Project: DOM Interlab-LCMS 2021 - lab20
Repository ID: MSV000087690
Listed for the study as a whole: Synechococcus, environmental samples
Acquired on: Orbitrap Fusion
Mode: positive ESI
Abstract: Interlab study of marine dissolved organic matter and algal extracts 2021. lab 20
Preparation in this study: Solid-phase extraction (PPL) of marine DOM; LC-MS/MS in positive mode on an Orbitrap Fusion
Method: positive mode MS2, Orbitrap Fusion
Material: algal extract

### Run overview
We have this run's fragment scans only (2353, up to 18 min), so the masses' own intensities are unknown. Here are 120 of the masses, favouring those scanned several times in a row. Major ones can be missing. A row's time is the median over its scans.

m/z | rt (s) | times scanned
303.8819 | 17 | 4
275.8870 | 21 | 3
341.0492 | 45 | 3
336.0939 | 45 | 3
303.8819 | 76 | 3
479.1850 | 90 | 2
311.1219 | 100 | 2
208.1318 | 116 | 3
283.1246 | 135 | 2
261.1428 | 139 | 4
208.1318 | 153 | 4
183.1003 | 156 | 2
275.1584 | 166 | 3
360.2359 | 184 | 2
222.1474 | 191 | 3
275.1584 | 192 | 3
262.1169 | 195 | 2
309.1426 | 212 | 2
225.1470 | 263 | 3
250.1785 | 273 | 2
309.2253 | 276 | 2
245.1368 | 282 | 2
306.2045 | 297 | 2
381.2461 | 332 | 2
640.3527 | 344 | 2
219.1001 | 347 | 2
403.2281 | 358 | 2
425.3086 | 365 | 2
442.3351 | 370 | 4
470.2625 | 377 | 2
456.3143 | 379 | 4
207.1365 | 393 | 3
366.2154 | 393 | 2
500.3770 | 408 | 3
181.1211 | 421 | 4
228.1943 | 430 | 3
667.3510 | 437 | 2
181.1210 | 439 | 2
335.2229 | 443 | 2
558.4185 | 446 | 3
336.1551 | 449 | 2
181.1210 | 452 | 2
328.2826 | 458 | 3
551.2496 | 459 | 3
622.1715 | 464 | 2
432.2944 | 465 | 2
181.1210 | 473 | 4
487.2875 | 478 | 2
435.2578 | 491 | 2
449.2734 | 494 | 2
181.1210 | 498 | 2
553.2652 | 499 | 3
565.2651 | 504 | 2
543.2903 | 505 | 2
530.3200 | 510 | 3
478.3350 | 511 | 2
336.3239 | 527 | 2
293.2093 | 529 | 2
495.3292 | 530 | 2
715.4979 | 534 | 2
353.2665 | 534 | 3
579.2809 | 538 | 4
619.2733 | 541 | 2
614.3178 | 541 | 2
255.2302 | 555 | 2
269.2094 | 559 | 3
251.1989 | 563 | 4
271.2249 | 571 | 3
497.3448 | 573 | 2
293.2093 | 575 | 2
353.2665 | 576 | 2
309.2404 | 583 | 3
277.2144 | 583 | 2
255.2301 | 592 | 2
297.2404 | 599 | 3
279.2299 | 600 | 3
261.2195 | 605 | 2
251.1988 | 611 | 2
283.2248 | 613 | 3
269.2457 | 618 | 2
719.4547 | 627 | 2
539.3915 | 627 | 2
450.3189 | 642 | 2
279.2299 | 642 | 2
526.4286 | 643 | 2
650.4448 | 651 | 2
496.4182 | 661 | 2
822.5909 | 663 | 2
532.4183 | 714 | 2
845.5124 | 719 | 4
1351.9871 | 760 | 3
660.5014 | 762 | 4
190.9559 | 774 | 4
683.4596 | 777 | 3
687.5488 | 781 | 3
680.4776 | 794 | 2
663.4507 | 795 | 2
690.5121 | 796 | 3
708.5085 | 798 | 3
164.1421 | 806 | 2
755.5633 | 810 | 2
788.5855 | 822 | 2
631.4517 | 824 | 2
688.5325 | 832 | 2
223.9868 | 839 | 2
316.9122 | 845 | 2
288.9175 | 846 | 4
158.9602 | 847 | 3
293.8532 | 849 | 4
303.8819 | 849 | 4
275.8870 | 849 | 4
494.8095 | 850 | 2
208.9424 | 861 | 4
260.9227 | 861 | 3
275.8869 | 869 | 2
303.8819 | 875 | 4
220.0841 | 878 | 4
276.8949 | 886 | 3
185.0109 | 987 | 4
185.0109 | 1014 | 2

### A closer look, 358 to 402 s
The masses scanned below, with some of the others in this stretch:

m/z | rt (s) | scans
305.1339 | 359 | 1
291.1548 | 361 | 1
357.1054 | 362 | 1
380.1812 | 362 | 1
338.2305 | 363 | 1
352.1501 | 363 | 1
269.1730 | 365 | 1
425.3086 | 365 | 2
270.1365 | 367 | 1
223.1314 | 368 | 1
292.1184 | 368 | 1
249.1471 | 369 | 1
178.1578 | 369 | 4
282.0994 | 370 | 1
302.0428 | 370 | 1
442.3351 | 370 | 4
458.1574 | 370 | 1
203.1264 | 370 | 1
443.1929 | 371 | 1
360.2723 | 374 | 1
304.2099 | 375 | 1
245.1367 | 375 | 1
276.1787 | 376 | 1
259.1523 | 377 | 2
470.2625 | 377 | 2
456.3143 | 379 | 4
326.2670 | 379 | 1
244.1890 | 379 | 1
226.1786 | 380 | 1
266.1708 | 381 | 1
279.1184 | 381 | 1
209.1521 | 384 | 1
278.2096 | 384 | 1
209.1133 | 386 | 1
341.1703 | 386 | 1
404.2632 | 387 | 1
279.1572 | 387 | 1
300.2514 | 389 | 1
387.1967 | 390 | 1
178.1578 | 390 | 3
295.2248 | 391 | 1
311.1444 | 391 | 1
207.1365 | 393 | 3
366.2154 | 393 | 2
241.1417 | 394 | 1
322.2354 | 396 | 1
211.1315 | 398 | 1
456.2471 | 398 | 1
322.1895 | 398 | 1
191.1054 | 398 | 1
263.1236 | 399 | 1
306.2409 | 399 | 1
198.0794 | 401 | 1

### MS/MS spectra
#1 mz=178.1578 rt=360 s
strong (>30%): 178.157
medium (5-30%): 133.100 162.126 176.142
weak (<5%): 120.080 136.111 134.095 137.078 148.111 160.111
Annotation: C12H20N+; most likely C12H19N as [M+H]+. No structure assigned. Estimated probability 0.98.
Chance of each structure for C12H19N [M+H]+: 2,6-Diisopropylaniline, CC(C)c1cccc(C(C)C)c1N: 0.31; none of these: 0.69
Peaks: 120.080: C8H10N+ loss of C4H10; 133.100: C10H13+ loss of C2H7N; 134.095: C9H12N+ loss of C3H8; 136.111: C9H14N+ loss of C3H6; 148.111: C10H14N+ loss of C2H6; 162.126: C11H16N+ loss of CH4; 178.157: C12H20N+ precursor

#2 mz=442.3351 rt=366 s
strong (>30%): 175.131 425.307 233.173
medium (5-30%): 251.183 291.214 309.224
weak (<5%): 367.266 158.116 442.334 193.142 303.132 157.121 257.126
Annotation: C21H48NO8+; most likely C21H44O8 as [M+NH4]+. No structure assigned. Estimated probability 0.90. Class: Organooxygen compounds.
Peaks: 158.116: C8H16NO2+; 175.131: C9H19O3+; 233.173: C12H25O4+; 251.183: C12H27O5+; 309.224: C15H33O6+; 367.266: C18H39O7+ loss of C3H9NO; 425.307: C21H45O8+ loss of NH3; 442.334: C21H48NO8+ precursor

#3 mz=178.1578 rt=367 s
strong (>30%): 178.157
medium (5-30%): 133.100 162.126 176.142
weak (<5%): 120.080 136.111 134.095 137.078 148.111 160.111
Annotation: C12H20N+; most likely C12H19N as [M+H]+. No structure assigned. Estimated probability 0.98.
Chance of each structure for C12H19N [M+H]+: 2,6-Diisopropylaniline, CC(C)c1cccc(C(C)C)c1N: 0.31; none of these: 0.69
Peaks: 120.080: C8H10N+ loss of C4H10; 133.100: C10H13+ loss of C2H7N; 134.095: C9H12N+ loss of C3H8; 136.111: C9H14N+ loss of C3H6; 148.111: C10H14N+ loss of C2H6; 162.126: C11H16N+ loss of CH4; 178.157: C12H20N+ precursor

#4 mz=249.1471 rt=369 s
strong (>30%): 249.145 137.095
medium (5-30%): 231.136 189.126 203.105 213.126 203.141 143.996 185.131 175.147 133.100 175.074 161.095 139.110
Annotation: Composition C15H21O3+; not identified further. Estimated probability 1.00.
Peaks: 133.100: C10H13+; 137.095: C9H13O+; 139.110: C9H15O+; 161.095: C11H13O+ loss of C4H8O2; 175.074: C11H11O2+ loss of C4H10O; 175.147: C13H19+ loss of C2H2O3; 185.131: C14H17+ loss of CH2O2 + H2O; 189.126: C13H17O+ loss of C2H4O2; 203.105: C13H15O2+ loss of C2H6O; 203.141: C14H19O+ loss of CH2O2; 213.126: C15H17O+ loss of 2 H2O; 231.136: C15H19O2+ loss of H2O; 249.145: C15H21O3+ precursor

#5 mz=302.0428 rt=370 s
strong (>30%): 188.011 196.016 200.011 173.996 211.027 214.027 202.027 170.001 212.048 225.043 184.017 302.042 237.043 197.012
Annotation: Neutral losses: C5H8O4 to 170.001.

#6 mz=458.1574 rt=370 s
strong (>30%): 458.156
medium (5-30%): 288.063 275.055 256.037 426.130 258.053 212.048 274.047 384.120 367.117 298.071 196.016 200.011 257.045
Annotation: Tentative formulas, best first: C19H28N3O8S+ 0.15. Neutral losses: CH4O to 426.130.

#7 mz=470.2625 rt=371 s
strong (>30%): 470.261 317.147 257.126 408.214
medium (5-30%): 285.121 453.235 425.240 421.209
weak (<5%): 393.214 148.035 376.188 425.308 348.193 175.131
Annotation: Composition C26H36N3O5+; not identified further. Estimated probability 0.92.
Peaks: 175.131: C9H19O3+; 257.126: C15H17N2O2+; 285.121: C16H17N2O3+; 317.147: C17H21N2O4+; 348.193: C23H26NO2+; 376.188: C24H26NO3+; 393.214: C24H29N2O3+ loss of C2H7NO2; 408.214: C25H30NO4+ loss of CH6N2O; 421.209: C25H29N2O4+; 425.240: C25H33N2O4+ loss of CH3NO; 453.235: C26H33N2O5+ loss of NH3; 470.261: C26H36N3O5+ precursor

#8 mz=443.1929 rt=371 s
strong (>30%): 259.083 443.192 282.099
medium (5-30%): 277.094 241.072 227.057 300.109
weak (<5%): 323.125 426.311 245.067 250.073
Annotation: Tentative formulas, best first: C19H31N4O6S+ 0.15.

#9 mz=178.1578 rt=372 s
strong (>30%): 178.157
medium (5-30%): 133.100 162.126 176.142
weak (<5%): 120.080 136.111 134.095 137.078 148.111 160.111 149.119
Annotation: C12H20N+; most likely C12H19N as [M+H]+. No structure assigned. Estimated probability 0.98.
Chance of each structure for C12H19N [M+H]+: 2,6-Diisopropylaniline, CC(C)c1cccc(C(C)C)c1N: 0.31; none of these: 0.69
Peaks: 120.080: C8H10N+ loss of C4H10; 133.100: C10H13+ loss of C2H7N; 134.095: C9H12N+ loss of C3H8; 136.111: C9H14N+ loss of C3H6; 148.111: C10H14N+ loss of C2H6; 162.126: C11H16N+ loss of CH4; 178.157: C12H20N+ precursor

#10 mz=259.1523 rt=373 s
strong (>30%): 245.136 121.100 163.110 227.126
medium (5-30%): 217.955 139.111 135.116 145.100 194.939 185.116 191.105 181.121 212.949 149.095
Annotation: C13H23O5+; most likely C13H22O5 as [M+H]+. No structure assigned. Estimated probability 0.91.
Peaks: 121.100: C9H13+; 135.116: C10H15+; 139.111: C9H15O+; 145.100: C11H13+; 149.095: C10H13O+; 163.110: C11H15O+; 181.121: C11H17O2+ loss of C2H6O3; 185.116: C10H17O3+ loss of C3H6O2; 191.105: C12H15O2+; 227.126: C12H19O4+ loss of CH4O; 245.136: C12H21O5+ loss of CH2

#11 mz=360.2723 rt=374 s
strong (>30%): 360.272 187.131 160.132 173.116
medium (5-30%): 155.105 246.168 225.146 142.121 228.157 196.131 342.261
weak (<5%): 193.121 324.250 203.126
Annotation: C19H38NO5+; most likely C19H37NO5 as [M+H]+. No structure assigned. Estimated probability 0.87.
Peaks: 142.121: C8H16NO+; 155.105: C9H15O2+; 160.132: C8H18NO2+; 173.116: C9H17O3+; 187.131: C10H19O3+; 193.121: C12H17O2+; 196.131: C11H18NO2+; 203.126: C10H19O4+; 228.157: C12H22NO3+; 246.168: C12H24NO4+; 324.250: C19H34NO3+ loss of 2 H2O; 342.261: C19H36NO4+ loss of H2O; 360.272: C19H38NO5+ precursor

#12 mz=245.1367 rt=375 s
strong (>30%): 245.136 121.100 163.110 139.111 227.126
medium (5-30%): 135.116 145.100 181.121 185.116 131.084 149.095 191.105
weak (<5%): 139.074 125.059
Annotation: Composition C12H21O5+; not identified further. Estimated probability 1.00.
Peaks: 121.100: C9H13+; 125.059: C7H9O2+; 131.084: C10H11+; 135.116: C10H15+; 139.074: C8H11O2+; 139.111: C9H15O+; 145.100: C11H13+; 149.095: C10H13O+; 163.110: C11H15O+; 181.121: C11H17O2+ loss of CH2O2 + H2O; 185.116: C10H17O3+ loss of C2H4O2; 191.105: C12H15O2+ loss of 3 H2O; 227.126: C12H19O4+ loss of H2O; 245.136: C12H21O5+ precursor

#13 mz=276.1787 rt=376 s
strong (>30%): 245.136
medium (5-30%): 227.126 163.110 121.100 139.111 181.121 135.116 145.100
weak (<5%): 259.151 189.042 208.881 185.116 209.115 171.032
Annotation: Appears at about the same time as scan 10, and together they fit one molecule, C13H22O5, as [M+H]+ there and [M+NH4]+ here. So this ion is probably C13H26NO5+.
Peaks: 121.100: C9H13+; 135.116: C10H15+; 139.111: C9H15O+; 145.100: C11H13+; 163.110: C11H15O+; 181.121: C11H17O2+; 227.126: C12H19O4+; 245.136: C12H21O5+ loss of CH5N; 259.151: C13H23O5+ loss of NH3

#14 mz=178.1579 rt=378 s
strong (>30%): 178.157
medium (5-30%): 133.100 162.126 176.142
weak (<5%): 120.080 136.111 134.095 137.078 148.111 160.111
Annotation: C12H20N+; most likely C12H19N as [M+H]+. No structure assigned. Estimated probability 0.98.
Chance of each structure for C12H19N [M+H]+: 2,6-Diisopropylaniline, CC(C)c1cccc(C(C)C)c1N: 0.31; none of these: 0.69
Peaks: 120.080: C8H10N+ loss of C4H10; 133.100: C10H13+ loss of C2H7N; 134.095: C9H12N+ loss of C3H8; 136.111: C9H14N+ loss of C3H6; 148.111: C10H14N+ loss of C2H6; 162.126: C11H16N+ loss of CH4; 178.157: C12H20N+ precursor

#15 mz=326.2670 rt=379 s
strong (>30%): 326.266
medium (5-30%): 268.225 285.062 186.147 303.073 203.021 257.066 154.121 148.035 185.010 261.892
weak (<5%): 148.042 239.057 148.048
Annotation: By mass alone: 154.121 C9H16NO+.

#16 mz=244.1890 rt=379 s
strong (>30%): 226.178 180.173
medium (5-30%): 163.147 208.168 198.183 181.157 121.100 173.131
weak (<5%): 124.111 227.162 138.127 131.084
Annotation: C13H26NO3+; most likely C13H25NO3 as [M+H]+. No structure assigned. Estimated probability 0.96.
Chance of each structure for C13H25NO3 [M+H]+: 13-amino-13-oxotridecanoic acid, NC(=O)CCCCCCCCCCCC(=O)O (in silico): 0.21; none of these: 0.79
Peaks: 121.100: C9H13+; 163.147: C12H19+; 173.131: C13H17+; 180.173: C12H22N+ loss of CH2O2 + H2O; 181.157: C12H21O+ loss of CH5NO2; 198.183: C12H24NO+ loss of CH2O2; 208.168: C13H22NO+ loss of 2 H2O; 226.178: C13H24NO2+ loss of H2O

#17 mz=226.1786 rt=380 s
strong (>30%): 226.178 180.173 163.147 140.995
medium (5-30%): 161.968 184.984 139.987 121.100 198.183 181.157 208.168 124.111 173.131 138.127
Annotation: Comes out with scan 16, and the two masses fit one molecule, C13H25NO3, as [M+H]+ there and [M+H-H2O]+ here. So this ion is probably C13H24NO2+.
Peaks: 121.100: C9H13+; 163.147: C12H19+ loss of CH5NO2; 173.131: C13H17+ loss of 2 H2O + NH3; 180.173: C12H22N+ loss of CH2O2; 181.157: C12H21O+ loss of CH3NO; 198.183: C12H24NO+ loss of CO; 208.168: C13H22NO+ loss of H2O; 226.178: C13H24NO2+ precursor

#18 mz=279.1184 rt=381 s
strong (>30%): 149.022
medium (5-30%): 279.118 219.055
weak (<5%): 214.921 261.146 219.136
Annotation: Best ion formula, uncertain: C13H20NaO5+. Another ion of the same compound would help confirm this. Estimated probability 0.82.
Peaks: 149.022: C8H5O3+; 279.118: C13H20NaO5+ precursor

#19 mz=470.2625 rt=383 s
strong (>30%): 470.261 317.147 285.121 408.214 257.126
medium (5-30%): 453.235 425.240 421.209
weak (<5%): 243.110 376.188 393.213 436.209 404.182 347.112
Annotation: Composition C26H36N3O5+; not identified further. Estimated probability 0.92.
Peaks: 243.110: C14H15N2O2+; 257.126: C15H17N2O2+; 285.121: C16H17N2O3+; 317.147: C17H21N2O4+; 376.188: C24H26NO3+; 393.213: C24H29N2O3+ loss of C2H7NO2; 408.214: C25H30NO4+ loss of CH6N2O; 421.209: C25H29N2O4+; 425.240: C25H33N2O4+ loss of CH3NO; 453.235: C26H33N2O5+ loss of NH3; 470.261: C26H36N3O5+ precursor

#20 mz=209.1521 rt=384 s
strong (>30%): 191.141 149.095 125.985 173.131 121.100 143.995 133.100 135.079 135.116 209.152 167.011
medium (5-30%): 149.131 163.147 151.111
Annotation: C13H21O2+; most likely C13H20O2 as [M+H]+. No structure assigned. Estimated probability 0.84.
Peaks: 121.100: C9H13+ loss of C4H8O2; 133.100: C10H13+ loss of C3H8O2; 135.079: C9H11O+ loss of C4H10O; 135.116: C10H15+ loss of C3H6O2; 149.095: C10H13O+ loss of C3H8O; 149.131: C11H17+ loss of C2H4O2; 151.111: C10H15O+ loss of C3H6O; 163.147: C12H19+ loss of CH2O2; 173.131: C13H17+ loss of 2 H2O; 191.141: C13H19O+ loss of H2O; 209.152: C13H21O2+ precursor

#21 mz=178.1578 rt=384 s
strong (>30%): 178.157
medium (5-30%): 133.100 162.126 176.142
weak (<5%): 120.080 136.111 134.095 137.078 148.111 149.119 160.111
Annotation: C12H20N+; most likely C12H19N as [M+H]+. No structure assigned. Estimated probability 0.98.
Chance of each structure for C12H19N [M+H]+: 2,6-Diisopropylaniline, CC(C)c1cccc(C(C)C)c1N: 0.31; none of these: 0.69
Peaks: 120.080: C8H10N+ loss of C4H10; 133.100: C10H13+ loss of C2H7N; 134.095: C9H12N+ loss of C3H8; 136.111: C9H14N+ loss of C3H6; 148.111: C10H14N+ loss of C2H6; 162.126: C11H16N+ loss of CH4; 178.157: C12H20N+ precursor

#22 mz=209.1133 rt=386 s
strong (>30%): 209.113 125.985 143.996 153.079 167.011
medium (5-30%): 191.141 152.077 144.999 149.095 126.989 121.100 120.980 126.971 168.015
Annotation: Best ion formula, uncertain: C10H18NaO3+. A better scan would help confirm this. Some main peaks are unassigned, so the spectrum may be mixed.

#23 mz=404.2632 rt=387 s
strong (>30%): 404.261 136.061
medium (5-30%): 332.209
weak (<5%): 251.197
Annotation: Tentative formulas, best first: C21H34N5O3+ 0.16. By mass alone: 136.061 C5H6N5+. Commonly read as 136.061 (protonated adenine), though other structures fit.

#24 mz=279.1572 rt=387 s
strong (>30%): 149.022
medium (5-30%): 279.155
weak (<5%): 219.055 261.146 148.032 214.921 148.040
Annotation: C16H23O4+; most likely C16H22O4 as [M+H]+. No structure assigned. Estimated probability 0.93.
Peaks: 149.022: C8H5O3+; 279.155: C16H23O4+ precursor

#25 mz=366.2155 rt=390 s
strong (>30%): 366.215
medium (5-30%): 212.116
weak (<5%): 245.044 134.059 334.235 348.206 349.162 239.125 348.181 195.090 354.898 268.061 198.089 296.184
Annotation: Tentative formulas, best first: C22H28N3O2+ 0.82. If right, neutral C22H27N3O2, [M+H]+. If C22H28N3O2+: peaks explained: 212.116 C13H14N3+, 195.090 C13H11N2+, 134.059 C8H8NO+.

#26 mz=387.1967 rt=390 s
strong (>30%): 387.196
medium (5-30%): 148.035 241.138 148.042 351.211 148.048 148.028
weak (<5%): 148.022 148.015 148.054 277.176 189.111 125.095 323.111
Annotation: Neutral losses: C6H10O4 to 241.138. By mass alone: 125.095 C8H13O+.

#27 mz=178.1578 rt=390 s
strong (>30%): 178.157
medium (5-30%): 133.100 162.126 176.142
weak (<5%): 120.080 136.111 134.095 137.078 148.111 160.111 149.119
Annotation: C12H20N+; most likely C12H19N as [M+H]+. No structure assigned. Estimated probability 0.98.
Chance of each structure for C12H19N [M+H]+: 2,6-Diisopropylaniline, CC(C)c1cccc(C(C)C)c1N: 0.31; none of these: 0.69
Peaks: 120.080: C8H10N+ loss of C4H10; 133.100: C10H13+ loss of C2H7N; 134.095: C9H12N+ loss of C3H8; 136.111: C9H14N+ loss of C3H6; 148.111: C10H14N+ loss of C2H6; 162.126: C11H16N+ loss of CH4; 178.157: C12H20N+ precursor

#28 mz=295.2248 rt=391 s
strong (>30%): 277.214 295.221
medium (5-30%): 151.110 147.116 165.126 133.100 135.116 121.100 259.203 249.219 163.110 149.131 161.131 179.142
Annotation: Composition C18H31O3+; not identified further. Estimated probability 1.00.
Peaks: 121.100: C9H13+; 133.100: C10H13+; 135.116: C10H15+; 147.116: C11H15+; 149.131: C11H17+; 151.110: C10H15O+; 161.131: C12H17+; 163.110: C11H15O+; 165.126: C11H17O+; 179.142: C12H19O+; 249.219: C17H29O+ loss of CH2O2; 259.203: C18H27O+ loss of 2 H2O; 277.214: C18H29O2+ loss of H2O; 295.221: C18H31O3+ precursor

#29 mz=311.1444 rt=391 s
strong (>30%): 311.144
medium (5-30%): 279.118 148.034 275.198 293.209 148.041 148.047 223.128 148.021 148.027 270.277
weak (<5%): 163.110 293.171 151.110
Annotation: Best ion formula, uncertain: C14H24NaO6+. Another ion of the same compound would help confirm this.

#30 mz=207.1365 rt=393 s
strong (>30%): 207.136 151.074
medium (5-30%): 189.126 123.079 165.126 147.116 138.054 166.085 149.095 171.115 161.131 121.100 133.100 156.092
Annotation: Composition C13H19O2+; not identified further. Estimated probability 1.00.
Peaks: 121.100: C9H13+ loss of C4H6O2; 123.079: C8H11O+ loss of C5H8O; 133.100: C10H13+ loss of C3H6O2; 147.116: C11H15+ loss of C2H4O2; 149.095: C10H13O+ loss of C3H6O; 151.074: C9H11O2+ loss of C4H8; 161.131: C12H17+ loss of CH2O2; 165.126: C11H17O+ loss of C2H2O; 171.115: C13H15+ loss of 2 H2O; 189.126: C13H17O+ loss of H2O; 207.136: C13H19O2+ precursor

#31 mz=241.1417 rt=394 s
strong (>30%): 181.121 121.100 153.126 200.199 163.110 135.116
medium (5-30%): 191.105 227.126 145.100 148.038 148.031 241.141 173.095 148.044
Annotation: Composition C13H21O4+; not identified further. Estimated probability 1.00.
Peaks: 121.100: C9H13+; 135.116: C10H15+; 145.100: C11H13+; 153.126: C10H17O+ loss of C3H4O3; 163.110: C11H15O+ loss of C2H6O3; 173.095: C12H13O+; 181.121: C11H17O2+ loss of C2H4O2; 191.105: C12H15O2+; 227.126: C12H19O4+ loss of CH2; 241.141: C13H21O4+ precursor

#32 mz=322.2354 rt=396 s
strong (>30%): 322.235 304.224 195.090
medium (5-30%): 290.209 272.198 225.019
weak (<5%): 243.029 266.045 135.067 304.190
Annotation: C19H32NO3+; most likely C19H31NO3 as [M+H]+. No structure assigned. Estimated probability 0.92.
Chance of each structure for C19H31NO3 [M+H]+: Penicolinate D, COC(=O)c1ccc(CCCCCCCCCCC(C)O)cn1: 0.09; CCCCCCCCC1CCC(O)c2[nH]c(C)c(OC)c(=O)c21: 0.03; none of these: 0.88
Peaks: 272.198: C18H26NO+; 290.209: C18H28NO2+ loss of CH4O; 304.224: C19H30NO2+ loss of H2O; 322.235: C19H32NO3+ precursor

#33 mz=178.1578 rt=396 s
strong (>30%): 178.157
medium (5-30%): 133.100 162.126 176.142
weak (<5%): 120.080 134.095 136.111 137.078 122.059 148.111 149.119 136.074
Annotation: C12H20N+; most likely C12H19N as [M+H]+. No structure assigned. Estimated probability 0.98. Class: Benzene and substituted derivatives.
Chance of each structure for C12H19N [M+H]+: 2,6-Diisopropylaniline, CC(C)c1cccc(C(C)C)c1N: 0.31; none of these: 0.69
Peaks: 120.080: C8H10N+ loss of C4H10; 133.100: C10H13+ loss of C2H7N; 134.095: C9H12N+ loss of C3H8; 136.111: C9H14N+ loss of C3H6; 148.111: C10H14N+ loss of C2H6; 162.126: C11H16N+ loss of CH4; 178.157: C12H20N+ precursor

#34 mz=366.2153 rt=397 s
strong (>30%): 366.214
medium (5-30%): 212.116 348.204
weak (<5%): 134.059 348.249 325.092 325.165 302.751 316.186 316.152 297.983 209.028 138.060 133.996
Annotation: Best ion formula, uncertain: C22H28N3O2+. Estimated probability 0.64.
Peaks: 134.059: C8H8NO+; 212.116: C13H14N3+; 348.204: C22H26N3O+ loss of H2O; 366.214: C22H28N3O2+ precursor

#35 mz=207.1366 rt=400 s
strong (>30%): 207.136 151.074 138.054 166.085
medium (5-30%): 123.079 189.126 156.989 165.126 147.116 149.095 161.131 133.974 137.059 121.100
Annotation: Composition C13H19O2+; not identified further. A better scan would help confirm this. Estimated probability 0.98.
Peaks: 121.100: C9H13+ loss of C4H6O2; 123.079: C8H11O+ loss of C5H8O; 137.059: C8H9O2+ loss of C5H10; 147.116: C11H15+ loss of C2H4O2; 149.095: C10H13O+ loss of C3H6O; 151.074: C9H11O2+ loss of C4H8; 161.131: C12H17+ loss of CH2O2; 165.126: C11H17O+ loss of C2H2O; 189.126: C13H17O+ loss of H2O; 207.136: C13H19O2+ precursor

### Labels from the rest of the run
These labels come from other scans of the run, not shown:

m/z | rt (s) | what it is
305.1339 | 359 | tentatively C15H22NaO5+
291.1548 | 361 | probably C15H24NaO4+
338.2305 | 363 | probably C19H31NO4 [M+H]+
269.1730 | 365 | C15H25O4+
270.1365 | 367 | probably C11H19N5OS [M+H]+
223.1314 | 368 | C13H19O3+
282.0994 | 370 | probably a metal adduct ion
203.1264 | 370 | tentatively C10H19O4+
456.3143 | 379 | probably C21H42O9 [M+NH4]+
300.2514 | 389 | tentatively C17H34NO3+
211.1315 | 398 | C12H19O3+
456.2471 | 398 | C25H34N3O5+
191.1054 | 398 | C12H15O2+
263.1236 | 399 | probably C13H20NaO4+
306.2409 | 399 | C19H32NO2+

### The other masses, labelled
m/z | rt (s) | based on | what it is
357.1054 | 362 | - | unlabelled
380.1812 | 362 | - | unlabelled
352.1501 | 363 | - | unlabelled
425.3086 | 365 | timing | probably [M+H]+ of the molecule that gives 442.3351 (C21H44O8)
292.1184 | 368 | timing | probably [M+Na]+ of the molecule that gives 270.1365 (C11H19N5OS)
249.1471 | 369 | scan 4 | C15H21O3+
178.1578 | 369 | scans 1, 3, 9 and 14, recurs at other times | probably C12H19N [M+H]+ (perhaps background, or a peak's tail)
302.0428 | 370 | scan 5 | unlabelled
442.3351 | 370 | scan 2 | probably C21H44O8 [M+NH4]+
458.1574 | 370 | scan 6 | unlabelled
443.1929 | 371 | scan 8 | unlabelled
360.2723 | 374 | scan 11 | probably C19H37NO5 [M+H]+
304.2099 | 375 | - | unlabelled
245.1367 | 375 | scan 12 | C12H21O5+
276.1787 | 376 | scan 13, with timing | probably [M+NH4]+ of the molecule that gives 259.1523 (C13H22O5)
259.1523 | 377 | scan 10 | probably C13H22O5 [M+H]+
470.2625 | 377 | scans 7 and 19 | C26H36N3O5+
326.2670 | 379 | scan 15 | unlabelled
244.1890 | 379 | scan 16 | probably C13H25NO3 [M+H]+
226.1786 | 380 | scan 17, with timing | probably [M+H-H2O]+ of the molecule that gives 244.1890 (C13H25NO3)
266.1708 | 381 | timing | probably [M+Na]+ of the molecule that gives 244.1890 (C13H25NO3)
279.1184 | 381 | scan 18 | tentatively C13H20NaO5+
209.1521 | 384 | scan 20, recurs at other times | probably C13H20O2 [M+H]+ (perhaps background, or a peak's tail)
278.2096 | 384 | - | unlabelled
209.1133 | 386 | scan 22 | tentatively C10H18NaO3+ (the spectrum may be mixed)
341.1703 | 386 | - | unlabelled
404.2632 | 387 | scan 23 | unlabelled
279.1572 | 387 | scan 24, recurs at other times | probably C16H22O4 [M+H]+ (perhaps background, or a peak's tail)
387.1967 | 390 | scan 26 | unlabelled
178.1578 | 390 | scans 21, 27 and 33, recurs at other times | probably C12H19N [M+H]+ (perhaps background, or a peak's tail)
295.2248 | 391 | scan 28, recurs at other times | C18H31O3+ (perhaps background, or a peak's tail)
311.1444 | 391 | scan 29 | tentatively C14H24NaO6+
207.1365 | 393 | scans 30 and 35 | C13H19O2+
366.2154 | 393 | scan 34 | tentatively C22H28N3O2+
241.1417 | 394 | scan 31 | C13H21O4+
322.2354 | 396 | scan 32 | probably C19H31NO3 [M+H]+
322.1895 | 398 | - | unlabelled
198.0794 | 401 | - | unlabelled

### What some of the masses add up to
- At 367 s, 2 masses probably come from one molecule, C11H19N5OS: 270.1365 [M+H]+ and 292.1184 [M+Na]+.
- At 370 s, 2 masses probably come from one molecule, C21H44O8: 442.3351 [M+NH4]+ and 425.3086 [M+H]+.
- At 377 s, 2 masses probably come from one molecule, C13H22O5: 259.1523 [M+H]+ and 276.1787 [M+NH4]+.
- At 379 s, 3 masses probably come from one molecule, C13H25NO3: 244.1890 [M+H]+, 266.1708 [M+Na]+ and 226.1786 [M+H-H2O]+.